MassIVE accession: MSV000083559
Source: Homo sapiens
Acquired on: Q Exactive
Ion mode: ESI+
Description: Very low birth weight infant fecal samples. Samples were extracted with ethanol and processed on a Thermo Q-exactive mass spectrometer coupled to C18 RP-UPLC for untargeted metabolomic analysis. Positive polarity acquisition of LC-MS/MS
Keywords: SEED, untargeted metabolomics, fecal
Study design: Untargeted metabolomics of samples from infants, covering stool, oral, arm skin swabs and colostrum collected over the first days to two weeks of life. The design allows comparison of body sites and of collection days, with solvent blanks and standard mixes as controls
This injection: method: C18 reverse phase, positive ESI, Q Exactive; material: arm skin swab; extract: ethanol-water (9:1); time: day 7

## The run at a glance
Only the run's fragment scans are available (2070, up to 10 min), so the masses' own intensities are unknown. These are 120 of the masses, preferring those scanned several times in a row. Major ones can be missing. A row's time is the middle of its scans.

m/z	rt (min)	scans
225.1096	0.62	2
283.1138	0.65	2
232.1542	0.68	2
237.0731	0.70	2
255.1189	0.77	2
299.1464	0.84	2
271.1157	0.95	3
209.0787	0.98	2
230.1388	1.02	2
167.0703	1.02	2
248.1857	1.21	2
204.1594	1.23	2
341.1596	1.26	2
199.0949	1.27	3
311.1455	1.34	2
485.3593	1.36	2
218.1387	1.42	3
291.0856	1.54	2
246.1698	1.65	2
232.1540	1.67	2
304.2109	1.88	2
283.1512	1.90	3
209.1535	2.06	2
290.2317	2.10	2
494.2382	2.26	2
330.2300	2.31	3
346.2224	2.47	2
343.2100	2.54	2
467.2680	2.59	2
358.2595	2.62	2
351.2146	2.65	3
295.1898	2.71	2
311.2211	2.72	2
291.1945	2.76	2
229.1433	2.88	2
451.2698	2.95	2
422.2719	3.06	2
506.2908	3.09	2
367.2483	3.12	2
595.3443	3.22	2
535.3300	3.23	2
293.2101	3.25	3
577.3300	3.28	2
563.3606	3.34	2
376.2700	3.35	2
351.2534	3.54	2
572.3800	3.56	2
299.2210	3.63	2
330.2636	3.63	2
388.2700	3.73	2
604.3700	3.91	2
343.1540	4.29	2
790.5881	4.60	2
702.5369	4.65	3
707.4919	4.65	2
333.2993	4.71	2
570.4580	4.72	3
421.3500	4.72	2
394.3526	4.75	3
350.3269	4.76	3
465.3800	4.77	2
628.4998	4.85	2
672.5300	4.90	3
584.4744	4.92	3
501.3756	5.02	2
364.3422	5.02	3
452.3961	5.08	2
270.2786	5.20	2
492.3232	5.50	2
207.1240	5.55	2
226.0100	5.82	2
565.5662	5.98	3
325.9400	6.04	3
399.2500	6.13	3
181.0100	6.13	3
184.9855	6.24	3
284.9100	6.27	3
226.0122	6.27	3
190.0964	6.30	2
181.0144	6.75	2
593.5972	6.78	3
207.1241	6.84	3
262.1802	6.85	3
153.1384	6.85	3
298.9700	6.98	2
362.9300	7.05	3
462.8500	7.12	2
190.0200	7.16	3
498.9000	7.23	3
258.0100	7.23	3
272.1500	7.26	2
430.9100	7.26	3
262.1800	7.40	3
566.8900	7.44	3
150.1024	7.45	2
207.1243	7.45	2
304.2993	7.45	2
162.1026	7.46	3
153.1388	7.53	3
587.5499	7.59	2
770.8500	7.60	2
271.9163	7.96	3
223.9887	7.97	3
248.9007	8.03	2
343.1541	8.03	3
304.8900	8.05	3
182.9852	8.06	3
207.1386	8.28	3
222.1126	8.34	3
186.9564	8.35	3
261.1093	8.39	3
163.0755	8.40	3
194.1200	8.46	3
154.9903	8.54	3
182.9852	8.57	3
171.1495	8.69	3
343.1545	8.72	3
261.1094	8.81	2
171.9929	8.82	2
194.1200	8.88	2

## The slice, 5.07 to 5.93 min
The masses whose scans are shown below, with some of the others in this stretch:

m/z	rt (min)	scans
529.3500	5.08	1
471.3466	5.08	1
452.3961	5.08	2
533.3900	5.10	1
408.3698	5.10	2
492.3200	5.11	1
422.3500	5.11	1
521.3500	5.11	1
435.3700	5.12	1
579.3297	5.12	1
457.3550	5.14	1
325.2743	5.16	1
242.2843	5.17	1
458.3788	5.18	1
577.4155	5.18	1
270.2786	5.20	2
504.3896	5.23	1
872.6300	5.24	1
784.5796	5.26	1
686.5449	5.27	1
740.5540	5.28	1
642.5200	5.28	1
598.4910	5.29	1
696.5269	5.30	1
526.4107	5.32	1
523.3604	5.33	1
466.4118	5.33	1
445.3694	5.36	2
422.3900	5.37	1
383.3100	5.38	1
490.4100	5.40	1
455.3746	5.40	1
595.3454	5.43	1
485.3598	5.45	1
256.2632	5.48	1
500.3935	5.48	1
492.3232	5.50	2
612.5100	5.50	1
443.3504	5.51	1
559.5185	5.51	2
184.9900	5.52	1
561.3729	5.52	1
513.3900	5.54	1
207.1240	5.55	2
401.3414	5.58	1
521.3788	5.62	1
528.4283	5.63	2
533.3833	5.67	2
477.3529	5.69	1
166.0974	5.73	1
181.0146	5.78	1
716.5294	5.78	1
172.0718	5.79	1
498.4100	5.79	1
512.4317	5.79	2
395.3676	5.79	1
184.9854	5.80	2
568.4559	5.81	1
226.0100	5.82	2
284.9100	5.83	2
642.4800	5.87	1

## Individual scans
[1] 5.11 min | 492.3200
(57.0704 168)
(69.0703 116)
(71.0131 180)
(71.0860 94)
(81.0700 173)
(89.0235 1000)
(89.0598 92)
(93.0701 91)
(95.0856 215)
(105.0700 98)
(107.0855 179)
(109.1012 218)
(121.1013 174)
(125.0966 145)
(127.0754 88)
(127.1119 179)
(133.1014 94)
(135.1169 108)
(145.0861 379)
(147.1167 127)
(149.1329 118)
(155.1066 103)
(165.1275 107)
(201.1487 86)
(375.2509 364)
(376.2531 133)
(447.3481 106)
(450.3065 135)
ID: Ion C24H46NO9+, likely [M+NH4]+ of C24H42O9; structure open. A better scan would help confirm this. (p = 0.71).
Peak assignments:
450.3065: C22H44NO8+ (loss of C2H2O)
375.2509: C23H35O4+
201.1487: C11H21O3+
165.1275: C11H17O+
155.1066: C9H15O2+
149.1329: C11H17+
147.1167: C11H15+
145.0861: C7H13O3+
135.1169: C10H15+
133.1014: C10H13+
127.1119: C8H15O+
127.0754: C7H11O2+
121.1013: C9H13+
109.1012: C8H13+
107.0855: C8H11+
105.0700: C8H9+
95.0856: C7H11+
93.0701: C7H9+
89.0598: C4H9O2+
89.0235: C3H5O3+
81.0700: C6H9+
71.0860: C5H11+
71.0131: C3H3O2+
69.0703: C5H9+
57.0704: C4H9+

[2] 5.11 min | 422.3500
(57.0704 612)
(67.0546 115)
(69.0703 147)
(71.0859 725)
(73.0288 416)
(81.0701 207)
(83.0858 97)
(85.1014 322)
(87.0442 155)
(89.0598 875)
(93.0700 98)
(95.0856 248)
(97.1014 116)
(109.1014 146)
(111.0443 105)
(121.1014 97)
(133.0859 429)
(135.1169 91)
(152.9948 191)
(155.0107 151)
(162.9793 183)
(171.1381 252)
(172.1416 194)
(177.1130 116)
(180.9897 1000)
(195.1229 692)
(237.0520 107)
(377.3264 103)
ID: Ion C22H48NO6+, likely [M+NH4]+ of C22H44O6; structure open. A better scan would help confirm this. (p = 0.75).
Peak assignments:
377.3264: C21H45O5+ (loss of CH3NO)
195.1229: C8H19O5+
171.1381: C10H19O2+
135.1169: C10H15+
121.1014: C9H13+
111.0443: C6H7O2+
109.1014: C8H13+
97.1014: C7H13+
95.0856: C7H11+
93.0700: C7H9+
87.0442: C4H7O2+
85.1014: C6H13+
83.0858: C6H11+
81.0701: C6H9+
73.0288: C3H5O2+
71.0859: C5H11+
69.0703: C5H9+
67.0546: C5H7+
57.0704: C4H9+

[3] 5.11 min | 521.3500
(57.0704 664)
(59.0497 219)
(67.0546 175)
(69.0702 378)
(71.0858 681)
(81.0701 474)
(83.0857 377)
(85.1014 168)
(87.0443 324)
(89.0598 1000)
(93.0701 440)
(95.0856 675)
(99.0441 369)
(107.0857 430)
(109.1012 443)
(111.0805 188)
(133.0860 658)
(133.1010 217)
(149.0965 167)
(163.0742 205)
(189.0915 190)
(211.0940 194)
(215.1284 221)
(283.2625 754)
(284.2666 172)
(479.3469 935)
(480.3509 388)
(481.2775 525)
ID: Fragments with one fitting formula: 133.1010 C10H13+, 109.1012 C8H13+, 107.0857 C8H11+, 95.0856 C7H11+, 93.0701 C7H9+, 89.0598 C4H9O2+, 87.0443 C4H7O2+, 85.1014 C6H13+, 83.0857 C6H11+, 81.0701 C6H9+, 71.0858 C5H11+, 69.0702 C5H9+, 67.0546 C5H7+, 59.0497 C3H7O+, 57.0704 C4H9+. No confident formula. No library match.

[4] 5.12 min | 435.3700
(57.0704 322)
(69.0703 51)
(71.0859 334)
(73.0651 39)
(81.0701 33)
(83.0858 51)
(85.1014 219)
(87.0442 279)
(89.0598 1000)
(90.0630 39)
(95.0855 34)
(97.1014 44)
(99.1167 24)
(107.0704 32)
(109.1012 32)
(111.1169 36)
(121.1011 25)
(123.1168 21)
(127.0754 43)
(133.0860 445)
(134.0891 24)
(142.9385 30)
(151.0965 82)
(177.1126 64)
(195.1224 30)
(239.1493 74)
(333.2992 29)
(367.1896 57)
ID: [M+H]+ of C24H50O6; a weak lead is CCCCCCCCCCCCCCOCCOCCOCCOCCOCCO or something close to it. (p = 0.53). Likely class: Organooxygen compounds.
Peak assignments:
239.1493: C10H23O6+
151.0965: C6H15O4+
127.0754: C7H11O2+
97.1014: C7H13+
87.0442: C4H7O2+
85.1014: C6H13+
83.0858: C6H11+
71.0859: C5H11+
69.0703: C5H9+
57.0704: C4H9+

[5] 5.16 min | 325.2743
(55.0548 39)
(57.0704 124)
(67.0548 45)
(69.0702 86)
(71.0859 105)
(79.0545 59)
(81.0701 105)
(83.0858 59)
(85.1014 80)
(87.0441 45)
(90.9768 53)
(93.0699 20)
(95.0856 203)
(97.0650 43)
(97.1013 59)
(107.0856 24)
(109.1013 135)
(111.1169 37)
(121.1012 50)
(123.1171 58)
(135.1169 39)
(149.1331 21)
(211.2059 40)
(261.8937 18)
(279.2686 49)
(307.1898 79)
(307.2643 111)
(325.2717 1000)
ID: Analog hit: FA 16:1 | [M+H-H2O]+ | delta +88.0524 | +C4H8O2. That gives C20H37O3+. The scaffold is a hypothesis.
Peak assignments:
325.2717: C20H37O3+ precursor
307.2643: C20H35O2+ (loss of H2O)
149.1331: C11H17+
135.1169: C10H15+
123.1171: C9H15+
121.1012: C9H13+
111.1169: C8H15+
109.1013: C8H13+
107.0856: C8H11+
97.1013: C7H13+
97.0650: C6H9O+
95.0856: C7H11+
93.0699: C7H9+
85.1014: C6H13+
83.0858: C6H11+
81.0701: C6H9+
79.0545: C6H7+
71.0859: C5H11+
69.0702: C5H9+
67.0548: C5H7+
57.0704: C4H9+
55.0548: C4H7+

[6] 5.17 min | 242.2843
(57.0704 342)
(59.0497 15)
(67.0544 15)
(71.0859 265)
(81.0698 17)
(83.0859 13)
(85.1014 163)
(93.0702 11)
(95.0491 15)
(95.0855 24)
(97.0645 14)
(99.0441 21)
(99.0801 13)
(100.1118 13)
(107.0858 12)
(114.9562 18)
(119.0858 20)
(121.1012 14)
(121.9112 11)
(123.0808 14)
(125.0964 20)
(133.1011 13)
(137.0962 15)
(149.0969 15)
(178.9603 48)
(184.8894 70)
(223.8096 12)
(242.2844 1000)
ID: Ion formula C16H36N+; adduct and structure open. (p = 1.00).
Peak assignments:
242.2844: C16H36N+ precursor
85.1014: C6H13+
71.0859: C5H11+
57.0704: C4H9+

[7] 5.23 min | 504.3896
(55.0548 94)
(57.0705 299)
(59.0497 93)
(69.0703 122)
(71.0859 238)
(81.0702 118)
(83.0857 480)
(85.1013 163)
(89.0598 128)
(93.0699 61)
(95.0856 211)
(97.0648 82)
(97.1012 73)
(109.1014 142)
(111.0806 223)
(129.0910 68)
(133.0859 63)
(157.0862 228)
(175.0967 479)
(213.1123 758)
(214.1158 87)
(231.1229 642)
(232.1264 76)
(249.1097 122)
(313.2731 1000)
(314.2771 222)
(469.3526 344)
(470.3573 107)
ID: Ion C27H54NO7+, likely [M+NH4]+ of C27H50O7; structure open. (p = 0.99). Likely class: Glycerolipids.
Peak assignments:
469.3526: C27H49O6+ (loss of H2O + NH3)
313.2731: C19H37O3+
231.1229: C11H19O5+
213.1123: C11H17O4+
175.0967: C8H15O4+
157.0862: C8H13O3+
129.0910: C7H13O2+
111.0806: C7H11O+
109.1014: C8H13+
97.1012: C7H13+
97.0648: C6H9O+
95.0856: C7H11+
93.0699: C7H9+
85.1013: C6H13+
83.0857: C6H11+
81.0702: C6H9+
71.0859: C5H11+
69.0703: C5H9+
59.0497: C3H7O+
57.0705: C4H9+
55.0548: C4H7+

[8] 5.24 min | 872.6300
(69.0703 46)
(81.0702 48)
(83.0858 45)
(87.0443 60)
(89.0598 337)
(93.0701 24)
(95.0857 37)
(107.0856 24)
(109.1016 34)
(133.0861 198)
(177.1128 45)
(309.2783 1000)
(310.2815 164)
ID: Ion C44H90NO15+, likely [M+NH4]+ of C44H86O15; structure open. (p = 0.92).
Peak assignments:
309.2783: C20H37O2+
177.1128: C8H17O4+
133.0861: C6H13O3+
89.0598: C4H9O2+
87.0443: C4H7O2+
83.0858: C6H11+
81.0702: C6H9+
69.0703: C5H9+
Ranked candidates for C44H86O15 [M+NH4]+:
0.20 CCCCCCCCC=CCCCCCCCC(=O)OCCOCCOCCOCCOCCOCCOCCOCCOCCOCCOCCOCCOCCO (in silico)
0.80 something else

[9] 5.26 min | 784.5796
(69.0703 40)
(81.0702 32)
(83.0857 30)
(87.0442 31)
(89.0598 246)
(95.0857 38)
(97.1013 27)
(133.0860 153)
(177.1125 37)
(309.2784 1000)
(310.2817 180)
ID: Ion C40H82NO13+, likely [M+NH4]+ of C40H78O13; structure open. (p = 0.98).
Peak assignments:
309.2784: C20H37O2+
133.0860: C6H13O3+
89.0598: C4H9O2+
69.0703: C5H9+
Ranked candidates for C40H78O13 [M+NH4]+:
0.20 CCCCCCCCC=CCCCCCCCC(=O)OCCOCCOCCOCCOCCOCCOCCOCCOCCOCCOCCO (in silico)
0.80 something else

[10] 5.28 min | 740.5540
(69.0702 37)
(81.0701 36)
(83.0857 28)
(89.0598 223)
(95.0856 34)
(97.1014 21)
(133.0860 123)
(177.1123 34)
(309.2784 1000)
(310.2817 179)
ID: Ion C38H78NO12+, likely [M+NH4]+ of C38H74O12; structure open. (p = 1.00).
Peak assignments:
309.2784: C20H37O2+
133.0860: C6H13O3+
89.0598: C4H9O2+
Ranked candidates for C38H74O12 [M+NH4]+:
0.22 CCCCCCCCC=CCCCCCCCC(=O)OCCOCCOCCOCCOCCOCCOCCOCCOCCOCCO (in silico)
0.78 something else

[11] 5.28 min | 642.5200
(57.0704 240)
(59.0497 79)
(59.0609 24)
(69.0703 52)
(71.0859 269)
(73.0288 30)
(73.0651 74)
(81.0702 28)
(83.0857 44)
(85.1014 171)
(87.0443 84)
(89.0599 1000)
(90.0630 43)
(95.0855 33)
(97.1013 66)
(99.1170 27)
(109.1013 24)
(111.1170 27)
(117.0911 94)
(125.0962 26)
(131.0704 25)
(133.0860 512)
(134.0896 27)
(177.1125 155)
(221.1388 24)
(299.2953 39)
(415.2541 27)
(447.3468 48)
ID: Ion C33H72NO10+, likely [M+NH4]+ of C33H68O10; structure open. (p = 0.98).
Peak assignments:
177.1125: C8H17O4+
133.0860: C6H13O3+
117.0911: C6H13O2+
97.1013: C7H13+
89.0599: C4H9O2+
87.0443: C4H7O2+
85.1014: C6H13+
83.0857: C6H11+
73.0651: C4H9O+
71.0859: C5H11+
69.0703: C5H9+
59.0497: C3H7O+
57.0704: C4H9+

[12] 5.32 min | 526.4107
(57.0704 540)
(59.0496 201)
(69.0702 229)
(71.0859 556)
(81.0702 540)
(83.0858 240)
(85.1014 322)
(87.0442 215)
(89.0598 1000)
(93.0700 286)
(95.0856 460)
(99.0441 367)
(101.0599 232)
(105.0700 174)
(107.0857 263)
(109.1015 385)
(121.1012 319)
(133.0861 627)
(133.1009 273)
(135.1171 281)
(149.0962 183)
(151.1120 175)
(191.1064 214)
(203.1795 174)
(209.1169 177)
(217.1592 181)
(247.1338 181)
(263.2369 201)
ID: Ion C30H56NO6+, likely [M+NH4]+ of C30H52O6; structure open. (p = 0.98).
Peak assignments:
263.2369: C18H31O+
247.1338: C15H19O3+
217.1592: C15H21O+
209.1169: C12H17O3+
203.1795: C15H23+
191.1064: C12H15O2+
151.1120: C10H15O+
149.0962: C10H13O+
135.1171: C10H15+
133.1009: C10H13+
121.1012: C9H13+
109.1015: C8H13+
107.0857: C8H11+
105.0700: C8H9+
101.0599: C5H9O2+
99.0441: C5H7O2+
95.0856: C7H11+
93.0700: C7H9+
87.0442: C4H7O2+
85.1014: C6H13+
83.0858: C6H11+
81.0702: C6H9+
71.0859: C5H11+
69.0702: C5H9+
59.0496: C3H7O+
57.0704: C4H9+

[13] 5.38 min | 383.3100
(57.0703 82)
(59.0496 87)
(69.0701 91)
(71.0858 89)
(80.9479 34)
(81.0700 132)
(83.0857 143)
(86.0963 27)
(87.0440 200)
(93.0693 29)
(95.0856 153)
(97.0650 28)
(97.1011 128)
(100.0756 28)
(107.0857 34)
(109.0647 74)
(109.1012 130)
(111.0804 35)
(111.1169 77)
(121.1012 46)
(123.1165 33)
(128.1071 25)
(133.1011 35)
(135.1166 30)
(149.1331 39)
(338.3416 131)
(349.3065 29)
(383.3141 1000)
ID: Fragments with one fitting formula: 149.1331 C11H17+, 135.1166 C10H15+, 133.1011 C10H13+, 123.1165 C9H15+, 121.1012 C9H13+, 111.1169 C8H15+, 109.1012 C8H13+, 107.0857 C8H11+, 97.1011 C7H13+, 95.0856 C7H11+, 93.0693 C7H9+, 87.0440 C4H7O2+, 86.0963 C5H12N+, 83.0857 C6H11+, 81.0700 C6H9+, 71.0858 C5H11+, 69.0701 C5H9+, 59.0496 C3H7O+, 57.0703 C4H9+. No confident formula. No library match.

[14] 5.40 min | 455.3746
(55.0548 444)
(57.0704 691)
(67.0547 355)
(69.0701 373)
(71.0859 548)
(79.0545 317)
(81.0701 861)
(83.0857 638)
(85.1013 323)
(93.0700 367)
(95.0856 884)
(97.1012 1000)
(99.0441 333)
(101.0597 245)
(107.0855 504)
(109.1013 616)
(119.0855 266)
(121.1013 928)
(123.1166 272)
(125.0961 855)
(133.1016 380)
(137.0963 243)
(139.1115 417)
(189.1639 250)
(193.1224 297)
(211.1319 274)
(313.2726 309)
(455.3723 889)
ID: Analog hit: MG 24:1 | [M+H]+ | delta +13.9793 | +O -H2. Likely C27H50O5, observed as [M+H]+. The formula is firmer than the structure.
Peak assignments:
455.3723: C27H51O5+ precursor
189.1639: C14H21+
139.1115: C9H15O+
137.0963: C9H13O+
133.1016: C10H13+
123.1166: C9H15+
121.1013: C9H13+
119.0855: C9H11+
109.1013: C8H13+
107.0855: C8H11+
99.0441: C5H7O2+
97.1012: C7H13+
95.0856: C7H11+
93.0700: C7H9+
85.1013: C6H13+
83.0857: C6H11+
81.0701: C6H9+
79.0545: C6H7+
71.0859: C5H11+
69.0701: C5H9+
67.0547: C5H7+
57.0704: C4H9+
55.0548: C4H7+

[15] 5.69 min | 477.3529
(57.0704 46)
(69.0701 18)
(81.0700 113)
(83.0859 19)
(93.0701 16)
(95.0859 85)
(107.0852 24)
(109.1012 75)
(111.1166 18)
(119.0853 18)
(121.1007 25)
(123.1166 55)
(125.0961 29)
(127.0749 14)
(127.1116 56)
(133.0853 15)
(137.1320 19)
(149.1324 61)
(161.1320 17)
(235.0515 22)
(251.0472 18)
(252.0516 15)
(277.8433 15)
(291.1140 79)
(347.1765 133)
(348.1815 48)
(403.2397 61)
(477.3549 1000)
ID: Best ion formula, uncertain: C27H50NaO5+. A better scan would help confirm this. (p = 0.87).
Peak assignments:
477.3549: C27H50NaO5+ precursor
161.1320: C12H17+
149.1324: C11H17+
137.1320: C10H17+
127.1116: C8H15O+
127.0749: C7H11O2+
123.1166: C9H15+
121.1007: C9H13+
119.0853: C9H11+
111.1166: C8H15+
109.1012: C8H13+
107.0852: C8H11+
95.0859: C7H11+
93.0701: C7H9+
83.0859: C6H11+
81.0700: C6H9+
69.0701: C5H9+
57.0704: C4H9+

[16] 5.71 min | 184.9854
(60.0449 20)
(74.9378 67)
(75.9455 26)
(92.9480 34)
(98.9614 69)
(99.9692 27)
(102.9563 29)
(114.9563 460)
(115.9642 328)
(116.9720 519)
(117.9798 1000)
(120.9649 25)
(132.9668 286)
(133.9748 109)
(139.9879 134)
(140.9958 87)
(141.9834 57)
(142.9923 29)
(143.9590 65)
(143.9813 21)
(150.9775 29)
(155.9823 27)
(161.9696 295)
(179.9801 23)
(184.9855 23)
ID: Likely inorganic or metal-containing ion. (p = 0.80)

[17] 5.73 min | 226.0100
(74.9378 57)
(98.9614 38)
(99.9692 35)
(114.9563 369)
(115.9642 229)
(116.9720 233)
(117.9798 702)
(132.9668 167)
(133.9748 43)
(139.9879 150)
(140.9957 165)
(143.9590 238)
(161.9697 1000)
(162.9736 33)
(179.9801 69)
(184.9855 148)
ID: Likely inorganic or metal-containing ion. (p = 0.80)

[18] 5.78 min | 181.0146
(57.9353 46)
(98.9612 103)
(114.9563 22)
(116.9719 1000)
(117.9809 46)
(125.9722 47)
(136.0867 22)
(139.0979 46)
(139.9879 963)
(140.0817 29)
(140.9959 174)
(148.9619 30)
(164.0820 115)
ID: Likely nickel adduct ion: NiC6H9N3+. (p = 0.54)

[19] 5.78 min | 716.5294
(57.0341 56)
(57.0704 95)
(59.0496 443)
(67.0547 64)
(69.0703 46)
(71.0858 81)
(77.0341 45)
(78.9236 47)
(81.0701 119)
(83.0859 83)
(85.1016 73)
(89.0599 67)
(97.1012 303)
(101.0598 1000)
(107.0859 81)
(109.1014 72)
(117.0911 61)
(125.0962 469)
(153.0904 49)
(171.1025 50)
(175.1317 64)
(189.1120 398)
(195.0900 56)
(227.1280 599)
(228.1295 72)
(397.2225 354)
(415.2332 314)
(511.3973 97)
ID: Best ion formula, uncertain: C39H74NO10+.
Peak assignments:
511.3973: C30H55O6+
415.2332: C21H35O8+
227.1280: C12H19O4+
189.1120: C9H17O4+
175.1317: C9H19O3+
171.1025: C9H15O3+
153.0904: C9H13O2+
117.0911: C6H13O2+
109.1014: C8H13+
107.0859: C8H11+
101.0598: C5H9O2+
97.1012: C7H13+
85.1016: C6H13+
83.0859: C6H11+
81.0701: C6H9+
71.0858: C5H11+
69.0703: C5H9+
67.0547: C5H7+
59.0496: C3H7O+
57.0704: C4H9+
57.0341: C3H5O+

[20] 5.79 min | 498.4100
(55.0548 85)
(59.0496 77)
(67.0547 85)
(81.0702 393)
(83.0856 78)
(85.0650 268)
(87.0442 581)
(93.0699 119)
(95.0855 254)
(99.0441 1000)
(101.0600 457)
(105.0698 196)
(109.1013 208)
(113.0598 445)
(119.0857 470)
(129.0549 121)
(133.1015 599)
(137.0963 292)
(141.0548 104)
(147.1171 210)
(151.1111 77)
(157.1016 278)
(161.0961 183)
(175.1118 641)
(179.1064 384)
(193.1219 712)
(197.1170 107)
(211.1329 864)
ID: Fragments with one fitting formula: 157.1016 C12H13+, 147.1171 C11H15+, 133.1015 C10H13+, 119.0857 C9H11+, 109.1013 C8H13+, 105.0698 C8H9+, 95.0855 C7H11+, 93.0699 C7H9+, 87.0442 C4H7O2+, 83.0856 C6H11+, 81.0702 C6H9+, 67.0547 C5H7+, 59.0496 C3H7O+, 55.0548 C4H7+. No confident formula. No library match.

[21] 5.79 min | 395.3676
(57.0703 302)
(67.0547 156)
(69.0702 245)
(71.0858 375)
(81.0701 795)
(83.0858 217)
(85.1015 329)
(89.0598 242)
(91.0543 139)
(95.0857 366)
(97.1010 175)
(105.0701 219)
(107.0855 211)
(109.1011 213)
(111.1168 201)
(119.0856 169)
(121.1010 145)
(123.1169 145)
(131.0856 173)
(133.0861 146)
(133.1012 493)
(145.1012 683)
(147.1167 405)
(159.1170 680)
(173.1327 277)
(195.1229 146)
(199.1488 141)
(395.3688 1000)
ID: Ion C29H47+, likely [M+H-2H2O]+ of C29H50O2; structure open. (p = 0.86).
Peak assignments:
395.3688: C29H47+ precursor
199.1488: C15H19+
173.1327: C13H17+
159.1170: C12H15+
147.1167: C11H15+
145.1012: C11H13+
133.1012: C10H13+
131.0856: C10H11+
123.1169: C9H15+
121.1010: C9H13+
119.0856: C9H11+
111.1168: C8H15+
109.1011: C8H13+
107.0855: C8H11+
105.0701: C8H9+
97.1010: C7H13+
95.0857: C7H11+
91.0543: C7H7+
85.1015: C6H13+
83.0858: C6H11+
81.0701: C6H9+
71.0858: C5H11+
69.0702: C5H9+
67.0547: C5H7+
57.0703: C4H9+

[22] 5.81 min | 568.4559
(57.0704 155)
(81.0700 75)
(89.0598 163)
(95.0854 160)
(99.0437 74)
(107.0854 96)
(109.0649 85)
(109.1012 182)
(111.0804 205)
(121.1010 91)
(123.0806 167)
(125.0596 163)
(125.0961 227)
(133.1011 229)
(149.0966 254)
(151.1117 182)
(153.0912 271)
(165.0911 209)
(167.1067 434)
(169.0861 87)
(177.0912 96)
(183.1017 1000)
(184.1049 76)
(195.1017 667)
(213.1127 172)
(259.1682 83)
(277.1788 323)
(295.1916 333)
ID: Ion C33H62NO6+, likely [M+NH4]+ of C33H58O6; structure open. A better scan would help confirm this. (p = 0.90).
Peak assignments:
295.1916: C17H27O4+
277.1788: C17H25O3+
259.1682: C17H23O2+
213.1127: C11H17O4+
195.1017: C11H15O3+
183.1017: C10H15O3+
177.0912: C11H13O2+
169.0861: C9H13O3+
167.1067: C10H15O2+
165.0911: C10H13O2+
153.0912: C9H13O2+
151.1117: C10H15O+
149.0966: C10H13O+
133.1011: C10H13+
125.0596: C7H9O2+
121.1010: C9H13+
111.0804: C7H11O+
109.1012: C8H13+
109.0649: C7H9O+
107.0854: C8H11+
99.0437: C5H7O2+
95.0854: C7H11+
81.0700: C6H9+
57.0704: C4H9+

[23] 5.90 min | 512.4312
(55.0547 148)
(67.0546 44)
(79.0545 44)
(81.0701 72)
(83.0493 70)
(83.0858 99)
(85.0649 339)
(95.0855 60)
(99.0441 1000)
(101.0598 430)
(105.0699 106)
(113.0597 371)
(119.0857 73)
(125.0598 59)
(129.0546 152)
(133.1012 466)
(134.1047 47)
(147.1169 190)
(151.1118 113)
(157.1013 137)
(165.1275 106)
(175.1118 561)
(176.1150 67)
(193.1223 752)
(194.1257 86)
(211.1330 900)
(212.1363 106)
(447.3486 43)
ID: Ion C30H58NO5+, likely [M+NH4]+ of C30H54O5; structure open. (p = 0.77).
Peak assignments:
211.1330: C12H19O3+
193.1223: C12H17O2+
175.1118: C12H15O+
165.1275: C11H17O+
157.1013: C12H13+
151.1118: C10H15O+
147.1169: C11H15+
133.1012: C10H13+
129.0546: C6H9O3+
125.0598: C7H9O2+
119.0857: C9H11+
113.0597: C6H9O2+
105.0699: C8H9+
101.0598: C5H9O2+
99.0441: C5H7O2+
95.0855: C7H11+
85.0649: C5H9O+
83.0858: C6H11+
83.0493: C5H7O+
81.0701: C6H9+
79.0545: C6H7+
67.0546: C5H7+
55.0547: C4H7+

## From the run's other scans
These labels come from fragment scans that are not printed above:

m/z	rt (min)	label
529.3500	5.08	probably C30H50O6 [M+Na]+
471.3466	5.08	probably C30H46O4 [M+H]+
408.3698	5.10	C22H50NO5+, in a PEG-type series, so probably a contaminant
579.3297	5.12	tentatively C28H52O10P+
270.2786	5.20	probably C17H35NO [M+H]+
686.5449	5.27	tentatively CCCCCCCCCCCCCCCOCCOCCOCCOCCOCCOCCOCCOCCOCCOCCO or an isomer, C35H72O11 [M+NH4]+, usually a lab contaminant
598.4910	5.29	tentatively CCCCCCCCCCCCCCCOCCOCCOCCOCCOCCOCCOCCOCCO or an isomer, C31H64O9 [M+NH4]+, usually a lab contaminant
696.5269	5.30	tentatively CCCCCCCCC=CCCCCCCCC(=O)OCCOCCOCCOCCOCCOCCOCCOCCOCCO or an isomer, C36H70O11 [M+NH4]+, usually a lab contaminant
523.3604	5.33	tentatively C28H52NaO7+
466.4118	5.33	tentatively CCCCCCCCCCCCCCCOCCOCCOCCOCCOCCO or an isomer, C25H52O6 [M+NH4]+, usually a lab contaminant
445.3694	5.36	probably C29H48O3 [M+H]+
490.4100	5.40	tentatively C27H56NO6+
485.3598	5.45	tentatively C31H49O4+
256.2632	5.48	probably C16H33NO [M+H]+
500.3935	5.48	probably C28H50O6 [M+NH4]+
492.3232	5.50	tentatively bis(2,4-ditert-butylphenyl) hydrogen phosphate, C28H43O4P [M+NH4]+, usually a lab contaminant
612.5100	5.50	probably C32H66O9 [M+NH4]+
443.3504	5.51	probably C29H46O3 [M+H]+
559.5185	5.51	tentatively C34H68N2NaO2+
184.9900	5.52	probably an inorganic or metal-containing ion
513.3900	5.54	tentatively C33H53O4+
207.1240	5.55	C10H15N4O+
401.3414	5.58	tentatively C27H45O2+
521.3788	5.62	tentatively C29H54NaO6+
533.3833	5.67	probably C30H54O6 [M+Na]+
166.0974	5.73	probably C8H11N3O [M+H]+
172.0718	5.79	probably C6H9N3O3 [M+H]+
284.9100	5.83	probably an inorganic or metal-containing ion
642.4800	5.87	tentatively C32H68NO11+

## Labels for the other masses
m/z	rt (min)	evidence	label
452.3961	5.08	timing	probably [M+NH4]+ of the molecule that gives 435.3700 (tentatively CCCCCCCCCCCCCCOCCOCCOCCOCCOCCO or an isomer), usually a lab contaminant
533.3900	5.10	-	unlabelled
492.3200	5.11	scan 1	probably C24H42O9 [M+NH4]+
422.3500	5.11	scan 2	probably C22H44O6 [M+NH4]+
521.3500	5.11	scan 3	unlabelled
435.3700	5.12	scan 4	tentatively CCCCCCCCCCCCCCOCCOCCOCCOCCOCCO or an isomer, C24H50O6 [M+H]+, usually a lab contaminant
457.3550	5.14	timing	probably [M+Na]+ of the molecule that gives 435.3700 (tentatively CCCCCCCCCCCCCCOCCOCCOCCOCCOCCO or an isomer), usually a lab contaminant
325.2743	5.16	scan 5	C20H37O3+
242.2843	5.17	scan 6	C16H36N+
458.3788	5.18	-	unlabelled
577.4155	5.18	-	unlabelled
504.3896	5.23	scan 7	probably C27H50O7 [M+NH4]+
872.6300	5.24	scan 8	probably C44H86O15 [M+NH4]+
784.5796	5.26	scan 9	probably C40H78O13 [M+NH4]+
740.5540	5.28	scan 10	probably C38H74O12 [M+NH4]+
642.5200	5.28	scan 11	probably C33H68O10 [M+NH4]+
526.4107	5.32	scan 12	probably C30H52O6 [M+NH4]+
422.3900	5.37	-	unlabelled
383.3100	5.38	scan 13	unlabelled
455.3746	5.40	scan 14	probably C27H50O5 [M+H]+
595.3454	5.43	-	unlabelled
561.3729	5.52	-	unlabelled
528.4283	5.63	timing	probably [M+NH4]+ of the molecule that gives 533.3833 (C30H54O6)
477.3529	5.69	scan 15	tentatively C27H50NaO5+
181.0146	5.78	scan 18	probably a nickel adduct ion
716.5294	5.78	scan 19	tentatively C39H74NO10+
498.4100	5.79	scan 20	unlabelled
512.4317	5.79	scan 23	probably C30H54O5 [M+NH4]+
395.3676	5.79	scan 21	probably C29H50O2 [M+H-2H2O]+
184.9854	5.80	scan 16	probably an inorganic or metal-containing ion
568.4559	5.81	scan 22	probably C33H58O6 [M+NH4]+
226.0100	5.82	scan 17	probably an inorganic or metal-containing ion

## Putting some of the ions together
- At 5.12 min, 3 masses probably come from one molecule, tentatively CCCCCCCCCCCCCCOCCOCCOCCOCCOCCO or an isomer (C24H50O6), usually a lab contaminant: 435.3700 [M+H]+, 457.3550 [M+Na]+ and 452.3961 [M+NH4]+.
- At 5.67 min, 2 masses probably come from one molecule, C30H54O6: 533.3833 [M+Na]+ and 528.4283 [M+NH4]+.